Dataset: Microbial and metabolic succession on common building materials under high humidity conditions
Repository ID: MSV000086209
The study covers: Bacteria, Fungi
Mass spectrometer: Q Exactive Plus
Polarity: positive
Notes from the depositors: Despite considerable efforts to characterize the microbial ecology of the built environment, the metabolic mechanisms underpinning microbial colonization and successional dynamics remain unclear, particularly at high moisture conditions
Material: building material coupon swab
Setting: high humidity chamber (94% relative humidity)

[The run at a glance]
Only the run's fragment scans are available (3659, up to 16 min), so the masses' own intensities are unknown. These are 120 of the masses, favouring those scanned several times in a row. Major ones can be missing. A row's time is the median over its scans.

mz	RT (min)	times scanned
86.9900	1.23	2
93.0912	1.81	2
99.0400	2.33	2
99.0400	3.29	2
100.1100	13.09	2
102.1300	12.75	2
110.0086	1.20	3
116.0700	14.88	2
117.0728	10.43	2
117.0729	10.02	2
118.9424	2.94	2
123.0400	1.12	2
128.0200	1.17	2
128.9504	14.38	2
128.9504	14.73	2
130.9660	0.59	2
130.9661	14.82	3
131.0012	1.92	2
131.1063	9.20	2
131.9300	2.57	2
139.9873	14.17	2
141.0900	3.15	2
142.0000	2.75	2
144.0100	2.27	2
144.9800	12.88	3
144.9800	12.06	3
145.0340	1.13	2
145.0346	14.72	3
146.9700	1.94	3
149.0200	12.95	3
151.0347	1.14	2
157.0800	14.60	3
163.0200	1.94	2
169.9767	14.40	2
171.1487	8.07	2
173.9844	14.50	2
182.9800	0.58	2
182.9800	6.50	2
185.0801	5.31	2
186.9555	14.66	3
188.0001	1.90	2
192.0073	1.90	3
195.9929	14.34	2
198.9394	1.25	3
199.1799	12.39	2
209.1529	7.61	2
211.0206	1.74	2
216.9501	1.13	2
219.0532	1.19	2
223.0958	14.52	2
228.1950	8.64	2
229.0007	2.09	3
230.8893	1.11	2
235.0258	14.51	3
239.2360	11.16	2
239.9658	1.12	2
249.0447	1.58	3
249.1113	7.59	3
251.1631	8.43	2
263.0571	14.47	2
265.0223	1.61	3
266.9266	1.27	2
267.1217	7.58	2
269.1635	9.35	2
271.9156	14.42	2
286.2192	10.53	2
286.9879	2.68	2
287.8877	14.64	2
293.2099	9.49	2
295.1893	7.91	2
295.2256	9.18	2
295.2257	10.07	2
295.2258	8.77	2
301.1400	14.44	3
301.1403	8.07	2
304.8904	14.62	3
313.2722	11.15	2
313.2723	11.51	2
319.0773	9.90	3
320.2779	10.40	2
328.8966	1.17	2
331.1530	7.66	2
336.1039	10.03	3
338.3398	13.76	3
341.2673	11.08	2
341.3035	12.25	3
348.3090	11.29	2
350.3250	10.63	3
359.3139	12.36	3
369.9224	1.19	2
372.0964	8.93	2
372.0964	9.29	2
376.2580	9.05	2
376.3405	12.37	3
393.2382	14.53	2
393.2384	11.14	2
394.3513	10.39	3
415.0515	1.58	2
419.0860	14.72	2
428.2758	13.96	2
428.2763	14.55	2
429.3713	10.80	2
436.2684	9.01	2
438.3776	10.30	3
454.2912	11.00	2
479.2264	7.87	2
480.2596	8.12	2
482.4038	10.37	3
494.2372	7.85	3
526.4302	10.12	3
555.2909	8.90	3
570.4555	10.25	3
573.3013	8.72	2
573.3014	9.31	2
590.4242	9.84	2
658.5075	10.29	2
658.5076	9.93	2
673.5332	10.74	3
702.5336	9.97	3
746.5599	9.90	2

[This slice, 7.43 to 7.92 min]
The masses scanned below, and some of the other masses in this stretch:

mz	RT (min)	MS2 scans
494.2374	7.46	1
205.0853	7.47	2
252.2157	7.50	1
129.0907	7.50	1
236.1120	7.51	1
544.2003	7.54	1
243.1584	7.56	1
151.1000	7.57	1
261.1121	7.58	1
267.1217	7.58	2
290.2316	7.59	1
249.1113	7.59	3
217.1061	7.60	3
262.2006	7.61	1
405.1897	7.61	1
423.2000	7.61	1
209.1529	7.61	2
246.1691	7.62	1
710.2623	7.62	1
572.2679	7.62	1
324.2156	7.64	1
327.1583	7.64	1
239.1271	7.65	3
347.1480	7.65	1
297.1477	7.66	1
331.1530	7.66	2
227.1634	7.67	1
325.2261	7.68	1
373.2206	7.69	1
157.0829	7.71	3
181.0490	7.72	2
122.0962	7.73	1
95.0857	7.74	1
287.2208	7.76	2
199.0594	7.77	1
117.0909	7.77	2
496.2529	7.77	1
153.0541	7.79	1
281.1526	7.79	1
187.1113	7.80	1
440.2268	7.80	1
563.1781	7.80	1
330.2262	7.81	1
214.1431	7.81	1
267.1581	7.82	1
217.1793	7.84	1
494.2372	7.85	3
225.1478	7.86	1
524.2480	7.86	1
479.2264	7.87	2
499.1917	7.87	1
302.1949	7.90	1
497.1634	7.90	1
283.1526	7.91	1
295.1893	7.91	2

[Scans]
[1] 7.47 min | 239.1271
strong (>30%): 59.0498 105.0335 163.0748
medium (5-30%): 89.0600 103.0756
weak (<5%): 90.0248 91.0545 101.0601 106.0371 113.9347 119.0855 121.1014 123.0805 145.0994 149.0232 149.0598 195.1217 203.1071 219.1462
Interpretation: Likely formula C13H18O4 ([M+H]+, ion C13H19O4+). Estimated probability 0.99.
Candidates for C13H18O4 [M+H]+, with the chance of each:
- 2-[2-(2-methoxyethoxy)ethoxy]-1-phenylethanone, COCCOCCOCC(=O)c1ccccc1 (0.14)
- 1-(2-hydroxypropoxy)propan-2-yl benzoate, CC(O)COCC(C)OC(=O)c1ccccc1 (0.09)
- not listed (0.77)
Peak formulas, by exact mass:
- 59.0498 C3H7O+
- 89.0600 C4H9O2+
- 91.0545 C7H7+
- 101.0601 C5H9O2+
- 103.0756 C5H11O2+
- 105.0335 C7H5O+
- 163.0748 C10H11O2+

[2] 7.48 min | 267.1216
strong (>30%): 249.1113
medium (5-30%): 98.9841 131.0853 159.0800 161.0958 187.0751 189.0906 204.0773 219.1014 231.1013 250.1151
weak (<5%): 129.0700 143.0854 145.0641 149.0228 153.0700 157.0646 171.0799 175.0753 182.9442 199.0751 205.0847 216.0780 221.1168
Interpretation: Likely formula C14H18O5 ([M+H]+, ion C14H19O5+). Estimated probability 0.93.
Peak formulas, by exact mass:
- 131.0853 C10H11+
- 157.0646 C11H9O+
- 159.0800 C11H11O+
- 161.0958 C11H13O+
- 187.0751 C12H11O2+
- 189.0906 C12H13O2+
- 219.1014 C13H15O3+
- 231.1013 C14H15O3+
- 249.1113 C14H17O4+

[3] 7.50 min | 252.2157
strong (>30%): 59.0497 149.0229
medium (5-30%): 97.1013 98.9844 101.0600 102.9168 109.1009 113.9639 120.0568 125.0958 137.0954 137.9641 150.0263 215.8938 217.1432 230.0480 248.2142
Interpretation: No formula scored well. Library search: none.

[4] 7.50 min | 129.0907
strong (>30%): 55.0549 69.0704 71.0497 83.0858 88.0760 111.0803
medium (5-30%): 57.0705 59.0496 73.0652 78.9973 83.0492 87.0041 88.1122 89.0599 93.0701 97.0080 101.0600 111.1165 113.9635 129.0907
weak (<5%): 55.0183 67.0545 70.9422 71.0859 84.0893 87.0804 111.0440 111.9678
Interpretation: Likely formula C7H12O2 ([M+H]+, ion C7H13O2+). Estimated probability 0.91.
Peak formulas, by exact mass:
- 55.0183 C3H3O+
- 55.0549 C4H7+
- 57.0705 C4H9+
- 59.0496 C3H7O+
- 67.0545 C5H7+
- 69.0704 C5H9+
- 71.0497 C4H7O+
- 73.0652 C4H9O+
- 83.0492 C5H7O+
- 83.0858 C6H11+
- 93.0701 C7H9+
- 101.0600 C5H9O2+
- 111.0803 C7H11O+
- 129.0907 C7H13O2+ (precursor)

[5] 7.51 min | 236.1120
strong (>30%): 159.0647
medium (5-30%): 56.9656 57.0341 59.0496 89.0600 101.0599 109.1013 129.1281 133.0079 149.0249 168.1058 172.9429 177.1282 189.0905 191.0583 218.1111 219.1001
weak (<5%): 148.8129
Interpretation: Likely formula C9H14O6 ([M+NH4]+, ion C9H18NO6+). A better scan would help confirm this. Estimated probability 0.92.
Candidates for C9H14O6 [M+NH4]+, with the chance of each:
- 1,1-diacetyloxypropan-2-yl acetate, CC(=O)OC(C)C(OC(C)=O)OC(C)=O (0.31)
- triacetin, CC(=O)OCC(COC(C)=O)OC(C)=O (0.17)
- 3,3-diacetyloxypropyl acetate, CC(=O)OCCC(OC(C)=O)OC(C)=O (0.03)
- not listed (0.49)
Peak formulas, by exact mass:
- 57.0341 C3H5O+
- 59.0496 C3H7O+
- 89.0600 C4H9O2+
- 101.0599 C5H9O2+
- 109.1013 C8H13+
- 129.1281 C8H17O+
- 159.0647 C7H11O4+

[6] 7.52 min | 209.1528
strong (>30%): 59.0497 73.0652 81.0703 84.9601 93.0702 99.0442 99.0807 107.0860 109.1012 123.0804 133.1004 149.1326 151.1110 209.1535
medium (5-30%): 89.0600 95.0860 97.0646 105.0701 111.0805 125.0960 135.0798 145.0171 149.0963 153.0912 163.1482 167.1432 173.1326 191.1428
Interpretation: The ion is C13H21O2+. Estimated probability 1.00.
Peak formulas, by exact mass:
- 59.0497 C3H7O+
- 73.0652 C4H9O+
- 81.0703 C6H9+
- 93.0702 C7H9+
- 95.0860 C7H11+
- 97.0646 C6H9O+
- 99.0442 C5H7O2+
- 99.0807 C6H11O+
- 105.0701 C8H9+
- 107.0860 C8H11+
- 109.1012 C8H13+
- 111.0805 C7H11O+
- 123.0804 C8H11O+
- 125.0960 C8H13O+
- 133.1004 C10H13+
- 135.0798 C9H11O+
- 149.0963 C10H13O+
- 149.1326 C11H17+
- 151.1110 C10H15O+
- 153.0912 C9H13O2+
- 163.1482 C12H19+
- 167.1432 C11H19O+
- 173.1326 C13H17+
- 191.1428 C13H19O+
- 209.1535 C13H21O2+ (precursor)

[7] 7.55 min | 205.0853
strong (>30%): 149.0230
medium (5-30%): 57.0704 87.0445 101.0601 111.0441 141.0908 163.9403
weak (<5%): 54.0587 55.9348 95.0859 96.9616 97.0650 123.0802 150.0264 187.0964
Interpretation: The ion is C12H13O3+. Estimated probability 1.00.
Peak formulas, by exact mass:
- 57.0704 C4H9+
- 87.0445 C4H7O2+
- 97.0650 C6H9O+
- 101.0601 C5H9O2+
- 111.0441 C6H7O2+
- 149.0230 C8H5O3+

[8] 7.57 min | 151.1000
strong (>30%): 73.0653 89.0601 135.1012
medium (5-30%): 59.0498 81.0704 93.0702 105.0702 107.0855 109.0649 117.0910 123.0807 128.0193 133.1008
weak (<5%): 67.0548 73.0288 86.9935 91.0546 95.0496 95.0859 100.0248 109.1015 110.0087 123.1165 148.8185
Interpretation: Low-mass fragments fit 123.0807 C8H11O+, 107.0855 C8H11+, 105.0702 C8H9+, 93.0702 C7H9+, 81.0704 C6H9+. No formula scored well. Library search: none.

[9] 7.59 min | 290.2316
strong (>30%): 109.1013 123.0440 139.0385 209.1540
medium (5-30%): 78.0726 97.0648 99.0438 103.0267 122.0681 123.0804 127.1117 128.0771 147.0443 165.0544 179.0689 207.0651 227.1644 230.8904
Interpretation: Tentative composition C15H32NO4+. Estimated probability 0.51.
Peak formulas, by exact mass:
- 97.0648 C6H9O+
- 99.0438 C5H7O2+
- 109.1013 C8H13+
- 123.0440 C7H7O2+
- 123.0804 C8H11O+
- 127.1117 C8H15O+
- 209.1540 C13H21O2+
- 227.1644 C13H23O3+

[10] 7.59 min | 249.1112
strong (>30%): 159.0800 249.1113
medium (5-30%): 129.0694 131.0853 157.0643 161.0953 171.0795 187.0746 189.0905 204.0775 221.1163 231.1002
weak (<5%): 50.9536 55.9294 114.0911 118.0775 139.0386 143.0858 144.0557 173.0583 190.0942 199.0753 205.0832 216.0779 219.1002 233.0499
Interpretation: Comes out with scan 2, and the two masses fit one molecule, C14H18O5, as [M+H]+ there and [M+H-H2O]+ here. So this ion is probably C14H17O4+.
Peak formulas, by exact mass:
- 129.0694 C10H9+
- 131.0853 C10H11+
- 157.0643 C11H9O+
- 159.0800 C11H11O+
- 161.0953 C11H13O+
- 171.0795 C12H11O+
- 187.0746 C12H11O2+
- 189.0905 C12H13O2+
- 199.0753 C13H11O2+
- 204.0775 C12H12O3+•
- 219.1002 C13H15O3+
- 231.1002 C14H15O3+
- 249.1113 C14H17O4+ (precursor)

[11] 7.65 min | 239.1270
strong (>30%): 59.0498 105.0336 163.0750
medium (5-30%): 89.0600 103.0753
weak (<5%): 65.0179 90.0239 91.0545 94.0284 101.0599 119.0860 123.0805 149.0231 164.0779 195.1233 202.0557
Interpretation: Likely formula C13H18O4 ([M+H]+, ion C13H19O4+). Estimated probability 0.99.
Candidates for C13H18O4 [M+H]+, with the chance of each:
- 2-[2-(2-methoxyethoxy)ethoxy]-1-phenylethanone, COCCOCCOCC(=O)c1ccccc1 (0.14)
- 1-(2-hydroxypropoxy)propan-2-yl benzoate, CC(O)COCC(C)OC(=O)c1ccccc1 (0.09)
- not listed (0.77)
Peak formulas, by exact mass:
- 59.0498 C3H7O+
- 89.0600 C4H9O2+
- 91.0545 C7H7+
- 101.0599 C5H9O2+
- 103.0753 C5H11O2+
- 105.0336 C7H5O+
- 163.0750 C10H11O2+

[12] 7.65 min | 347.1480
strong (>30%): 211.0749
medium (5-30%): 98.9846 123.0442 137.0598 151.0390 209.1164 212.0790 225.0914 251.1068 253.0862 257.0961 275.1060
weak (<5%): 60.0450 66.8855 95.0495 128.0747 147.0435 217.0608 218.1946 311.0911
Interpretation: Likely formula C19H22O6 ([M+H]+, ion C19H23O6+). Estimated probability 0.74.
Candidates for C19H22O6 [M+H]+, with the chance of each:
- Oc1ccc2cc1-c1cc(ccc1O)CC(O)C(O)CC(O)C(O)C2 (0.48)
- Oc1ccc2cc1-c1cc(ccc1O)CC(O)C(O)C(O)CC(O)C2 (0.08)
- not listed (0.44)
Peak formulas, by exact mass:
- 95.0495 C6H7O+
- 123.0442 C7H7O2+
- 137.0598 C8H9O2+
- 147.0435 C9H7O2+
- 151.0390 C8H7O3+
- 209.1164 C12H17O3+
- 211.0749 C14H11O2+
- 225.0914 C15H13O2+
- 251.1068 C17H15O2+
- 253.0862 C16H13O3+
- 257.0961 C19H13O+
- 275.1060 C19H15O2+

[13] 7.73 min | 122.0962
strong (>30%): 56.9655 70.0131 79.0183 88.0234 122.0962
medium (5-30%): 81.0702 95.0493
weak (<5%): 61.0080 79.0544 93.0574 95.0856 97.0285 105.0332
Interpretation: Tentative composition C8H12N+. A better scan would help confirm this. Much of the strong signal is not assigned to this ion.

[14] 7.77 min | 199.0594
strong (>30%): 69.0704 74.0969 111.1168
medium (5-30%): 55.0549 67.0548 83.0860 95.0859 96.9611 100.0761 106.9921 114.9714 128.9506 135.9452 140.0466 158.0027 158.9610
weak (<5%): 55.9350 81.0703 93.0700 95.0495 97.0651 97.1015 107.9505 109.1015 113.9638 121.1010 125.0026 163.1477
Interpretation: Likely formula C9H10O5 ([M+H]+, ion C9H11O5+). Much of the strong signal is not assigned to this ion.

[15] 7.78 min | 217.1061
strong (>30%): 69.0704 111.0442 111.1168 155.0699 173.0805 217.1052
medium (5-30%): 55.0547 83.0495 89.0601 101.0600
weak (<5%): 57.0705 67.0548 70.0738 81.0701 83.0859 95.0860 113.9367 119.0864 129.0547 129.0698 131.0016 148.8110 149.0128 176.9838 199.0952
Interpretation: Likely formula C10H16O5 ([M+H]+, ion C10H17O5+). Estimated probability 0.87.
Peak formulas, by exact mass:
- 55.0547 C4H7+
- 67.0548 C5H7+
- 69.0704 C5H9+
- 83.0495 C5H7O+
- 83.0859 C6H11+
- 89.0601 C4H9O2+
- 95.0860 C7H11+
- 101.0600 C5H9O2+
- 111.0442 C6H7O2+
- 111.1168 C8H15+
- 129.0547 C6H9O3+
- 155.0699 C8H11O3+
- 173.0805 C8H13O4+
- 217.1052 C10H17O5+ (precursor)

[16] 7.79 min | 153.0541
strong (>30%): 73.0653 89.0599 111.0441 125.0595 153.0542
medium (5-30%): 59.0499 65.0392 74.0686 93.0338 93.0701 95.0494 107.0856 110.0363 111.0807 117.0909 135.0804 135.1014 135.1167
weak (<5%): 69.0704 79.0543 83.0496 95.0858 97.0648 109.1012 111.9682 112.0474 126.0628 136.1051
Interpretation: Tentatively Vanillin, COc1cc(C=O)ccc1O or a related isomer (C8H8O3, [M+H]+). Estimated probability 0.54.
Candidates for C8H8O3 [M+H]+, with the chance of each:
- Vanillin, COc1cc(C=O)ccc1O (0.35)
- 5-methoxy-6-oxocyclohexa-1,3-diene-1-carbaldehyde, COC1C=CC=C(C=O)C1=O (0.07)
- not listed (0.58)
Peak formulas, by exact mass:
- 65.0392 C5H5+
- 93.0338 C6H5O+
- 95.0494 C6H7O+
- 111.0441 C6H7O2+
- 125.0595 C7H9O2+
- 153.0542 C8H9O3+ (precursor)

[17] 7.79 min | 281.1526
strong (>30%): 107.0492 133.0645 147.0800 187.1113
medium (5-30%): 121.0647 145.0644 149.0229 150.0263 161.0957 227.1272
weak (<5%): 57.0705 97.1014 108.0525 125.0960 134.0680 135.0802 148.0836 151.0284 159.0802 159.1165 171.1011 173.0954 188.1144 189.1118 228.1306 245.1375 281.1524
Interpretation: Tentative composition C19H21O2+. The call may need more than this one scan. Estimated probability 0.59.
Peak formulas, by exact mass:
- 107.0492 C7H7O+
- 121.0647 C8H9O+
- 133.0645 C9H9O+
- 145.0644 C10H9O+
- 147.0800 C10H11O+
- 161.0957 C11H13O+
- 187.1113 C13H15O+
- 281.1524 C19H21O2+ (precursor)

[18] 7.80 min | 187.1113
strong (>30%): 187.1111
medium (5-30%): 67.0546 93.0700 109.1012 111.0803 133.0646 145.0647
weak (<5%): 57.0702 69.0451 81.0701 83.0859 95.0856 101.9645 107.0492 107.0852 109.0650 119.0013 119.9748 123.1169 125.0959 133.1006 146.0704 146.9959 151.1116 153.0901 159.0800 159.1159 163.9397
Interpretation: Tentative composition C13H15O+. Estimated probability 0.86.
Peak formulas, by exact mass:
- 57.0702 C4H9+
- 67.0546 C5H7+
- 81.0701 C6H9+
- 83.0859 C6H11+
- 93.0700 C7H9+
- 95.0856 C7H11+
- 107.0492 C7H7O+
- 107.0852 C8H11+
- 109.0650 C7H9O+
- 111.0803 C7H11O+
- 133.0646 C9H9O+
- 133.1006 C10H13+
- 145.0647 C10H9O+
- 159.0800 C11H11O+
- 159.1159 C12H15+
- 187.1111 C13H15O+ (precursor)

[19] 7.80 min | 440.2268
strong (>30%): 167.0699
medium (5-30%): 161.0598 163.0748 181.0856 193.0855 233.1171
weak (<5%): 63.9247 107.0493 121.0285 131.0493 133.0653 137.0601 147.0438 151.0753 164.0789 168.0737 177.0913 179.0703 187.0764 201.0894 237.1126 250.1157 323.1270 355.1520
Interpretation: [M+NH4]+ of C22H30O8; best candidate, uncertain: 5,5'-Dimethoxysecoisolariciresinol, COc1cc(CC(CO)C(CO)Cc2cc(OC)c(O)c(OC)c2)cc(OC)c1O. Estimated probability 0.53. Class: Dibenzylbutane lignans.
Candidates for C22H30O8 [M+NH4]+, with the chance of each:
- 5,5'-Dimethoxysecoisolariciresinol, COc1cc(CC(CO)C(CO)Cc2cc(OC)c(O)c(OC)c2)cc(OC)c1O (0.53)
- not listed (0.47)
Peak formulas, by exact mass:
- 151.0753 C9H11O2+
- 161.0598 C10H9O2+
- 163.0748 C10H11O2+
- 167.0699 C9H11O3+
- 181.0856 C10H13O3+
- 193.0855 C11H13O3+
- 233.1171 C14H17O3+
- 323.1270 C20H19O4+

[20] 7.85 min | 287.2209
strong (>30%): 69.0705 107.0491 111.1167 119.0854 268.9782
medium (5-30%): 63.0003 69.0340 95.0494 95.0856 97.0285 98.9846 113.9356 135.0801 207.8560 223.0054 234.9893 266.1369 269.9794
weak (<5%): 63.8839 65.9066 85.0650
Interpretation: [M+H]+ of C16H30O4, probably 2,2,4-Trimethyl-1,3-pentadienol diisobutyrate, CC(C)C(=O)OCC(C)(C)C(OC(=O)C(C)C)C(C)C. Estimated probability 0.88. Class: Carboxylic acids and derivatives. A better scan would help confirm this.
Candidates for C16H30O4 [M+H]+, with the chance of each:
- 2,2,4-Trimethyl-1,3-pentadienol diisobutyrate, CC(C)C(=O)OCC(C)(C)C(OC(=O)C(C)C)C(C)C (0.88)
- not listed (0.12)
Peak formulas, by exact mass:
- 69.0340 C4H5O+
- 69.0705 C5H9+
- 85.0650 C5H9O+
- 95.0494 C6H7O+
- 95.0856 C7H11+
- 97.0285 C5H5O2+
- 107.0491 C7H7O+
- 111.1167 C8H15+
- 119.0854 C9H11+
- 135.0801 C9H11O+

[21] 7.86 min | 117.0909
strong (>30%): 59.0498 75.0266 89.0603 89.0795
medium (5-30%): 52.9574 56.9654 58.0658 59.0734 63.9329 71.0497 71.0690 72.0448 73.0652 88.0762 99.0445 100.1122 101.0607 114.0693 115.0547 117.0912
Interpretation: Tentative composition C6H13O2+. Possibly formed in the source. Estimated probability 0.76.
Peak formulas, by exact mass:
- 59.0498 C3H7O+
- 71.0497 C4H7O+
- 73.0652 C4H9O+
- 89.0603 C4H9O2+
- 101.0607 C5H9O2+
- 117.0912 C6H13O2+ (precursor)

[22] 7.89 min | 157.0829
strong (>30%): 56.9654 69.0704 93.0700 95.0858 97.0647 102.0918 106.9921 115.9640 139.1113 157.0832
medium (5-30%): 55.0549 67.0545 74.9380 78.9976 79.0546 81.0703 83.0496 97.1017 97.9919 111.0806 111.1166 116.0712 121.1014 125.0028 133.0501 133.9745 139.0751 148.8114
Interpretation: Tentative composition C6H14NaO3+. A better scan would help confirm this. Much of the strong signal is not assigned to this ion.

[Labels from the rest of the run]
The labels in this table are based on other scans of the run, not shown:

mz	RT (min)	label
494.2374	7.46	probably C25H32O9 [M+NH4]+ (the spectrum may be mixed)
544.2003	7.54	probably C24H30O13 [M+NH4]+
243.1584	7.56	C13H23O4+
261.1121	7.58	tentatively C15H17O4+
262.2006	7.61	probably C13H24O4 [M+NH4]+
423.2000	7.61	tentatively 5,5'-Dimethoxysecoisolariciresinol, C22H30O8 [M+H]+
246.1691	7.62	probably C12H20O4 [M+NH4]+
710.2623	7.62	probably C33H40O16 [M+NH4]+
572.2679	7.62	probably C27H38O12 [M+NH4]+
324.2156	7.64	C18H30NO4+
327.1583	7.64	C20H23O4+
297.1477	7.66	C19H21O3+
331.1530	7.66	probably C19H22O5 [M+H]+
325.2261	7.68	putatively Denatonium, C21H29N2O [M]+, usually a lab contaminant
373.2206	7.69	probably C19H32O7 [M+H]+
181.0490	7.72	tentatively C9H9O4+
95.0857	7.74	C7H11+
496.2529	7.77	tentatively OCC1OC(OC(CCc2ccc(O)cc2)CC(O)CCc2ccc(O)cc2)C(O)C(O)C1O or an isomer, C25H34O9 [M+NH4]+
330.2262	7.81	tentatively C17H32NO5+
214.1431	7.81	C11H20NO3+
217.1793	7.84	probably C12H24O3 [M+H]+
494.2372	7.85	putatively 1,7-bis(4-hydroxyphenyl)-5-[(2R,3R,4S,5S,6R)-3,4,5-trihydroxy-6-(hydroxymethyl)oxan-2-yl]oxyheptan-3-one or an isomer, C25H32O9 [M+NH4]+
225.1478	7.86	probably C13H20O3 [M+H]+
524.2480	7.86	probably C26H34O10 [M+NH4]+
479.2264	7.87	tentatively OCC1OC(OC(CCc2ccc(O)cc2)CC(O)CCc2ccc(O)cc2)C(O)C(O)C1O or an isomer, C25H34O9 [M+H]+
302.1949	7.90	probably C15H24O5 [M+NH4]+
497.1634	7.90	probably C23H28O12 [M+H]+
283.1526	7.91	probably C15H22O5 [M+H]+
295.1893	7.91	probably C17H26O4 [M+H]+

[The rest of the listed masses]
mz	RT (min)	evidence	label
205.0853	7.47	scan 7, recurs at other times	C12H13O3+ (perhaps background, or a peak's tail)
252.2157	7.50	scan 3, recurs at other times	not assigned (perhaps background, or a peak's tail)
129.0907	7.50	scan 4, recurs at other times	probably C7H12O2 [M+H]+ (perhaps background, or a peak's tail)
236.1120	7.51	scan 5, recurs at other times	probably C9H14O6 [M+NH4]+ (perhaps background, or a peak's tail)
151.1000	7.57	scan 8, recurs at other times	not assigned (perhaps background, or a peak's tail)
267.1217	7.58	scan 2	probably C14H18O5 [M+H]+
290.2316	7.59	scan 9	tentatively C15H32NO4+
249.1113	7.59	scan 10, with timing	probably [M+H-H2O]+ of the molecule that gives 267.1217 (C14H18O5)
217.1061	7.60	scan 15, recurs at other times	probably C10H16O5 [M+H]+ (perhaps background, or a peak's tail)
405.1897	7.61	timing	probably [M+H-H2O]+ of the molecule that gives 423.2000 (tentatively 5,5'-Dimethoxysecoisolariciresinol)
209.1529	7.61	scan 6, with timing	probably [M+H-2H2O]+ of the molecule that gives 262.2006 (C13H24O4)
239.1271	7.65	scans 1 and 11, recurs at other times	probably C13H18O4 [M+H]+ (perhaps background, or a peak's tail)
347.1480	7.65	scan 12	probably C19H22O6 [M+H]+
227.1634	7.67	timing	probably [M+H-H2O]+ of the molecule that gives 262.2006 (C13H24O4)
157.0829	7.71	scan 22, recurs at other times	tentatively C6H14NaO3+ (the spectrum may be mixed) (perhaps background, or a peak's tail)
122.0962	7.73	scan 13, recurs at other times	tentatively C8H12N+ (the spectrum may be mixed) (perhaps background, or a peak's tail)
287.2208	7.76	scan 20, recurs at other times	likely 2,2,4-Trimethyl-1,3-pentadienol diisobutyrate, C16H30O4 [M+H]+, usually a lab contaminant (perhaps background, or a peak's tail)
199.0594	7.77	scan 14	probably C9H10O5 [M+H]+ (the spectrum may be mixed)
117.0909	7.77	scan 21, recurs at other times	tentatively C6H13O2+ (perhaps background, or a peak's tail)
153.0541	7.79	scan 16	tentatively Vanillin or an isomer, C8H8O3 [M+H]+
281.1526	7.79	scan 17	tentatively C19H21O2+
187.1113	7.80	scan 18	tentatively C13H15O+
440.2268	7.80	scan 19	tentatively 5,5'-Dimethoxysecoisolariciresinol, C22H30O8 [M+NH4]+
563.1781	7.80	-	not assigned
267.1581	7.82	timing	probably [M+H-H2O]+ of the molecule that gives 302.1949 (C15H24O5)
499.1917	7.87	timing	probably [M+Na]+ of the molecule that gives 494.2372 (C25H32O9)

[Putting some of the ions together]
- At 7.58 min, 2 masses probably come from one molecule, C14H18O5: 267.1217 [M+H]+ and 249.1113 [M+H-H2O]+.
- At 7.61 min, 3 masses probably come from one molecule, C13H24O4: 262.2006 [M+NH4]+, 227.1634 [M+H-H2O]+ and 209.1529 [M+H-2H2O]+.
- At 7.61 min, 2 masses probably come from one molecule, tentatively 5,5'-Dimethoxysecoisolariciresinol (C22H30O8): 423.2000 [M+H]+ and 405.1897 [M+H-H2O]+.
- At 7.85 min, 2 masses probably come from one molecule, putatively 1,7-bis(4-hydroxyphenyl)-5-[(2R,3R,4S,5S,6R)-3,4,5-trihydroxy-6-(hydroxymethyl)oxan-2-yl]oxyheptan-3-one or an isomer (C25H32O9): 494.2372 [M+NH4]+ and 499.1917 [M+Na]+.
- At 7.90 min, 2 masses probably come from one molecule, C15H24O5: 302.1949 [M+NH4]+ and 267.1581 [M+H-H2O]+.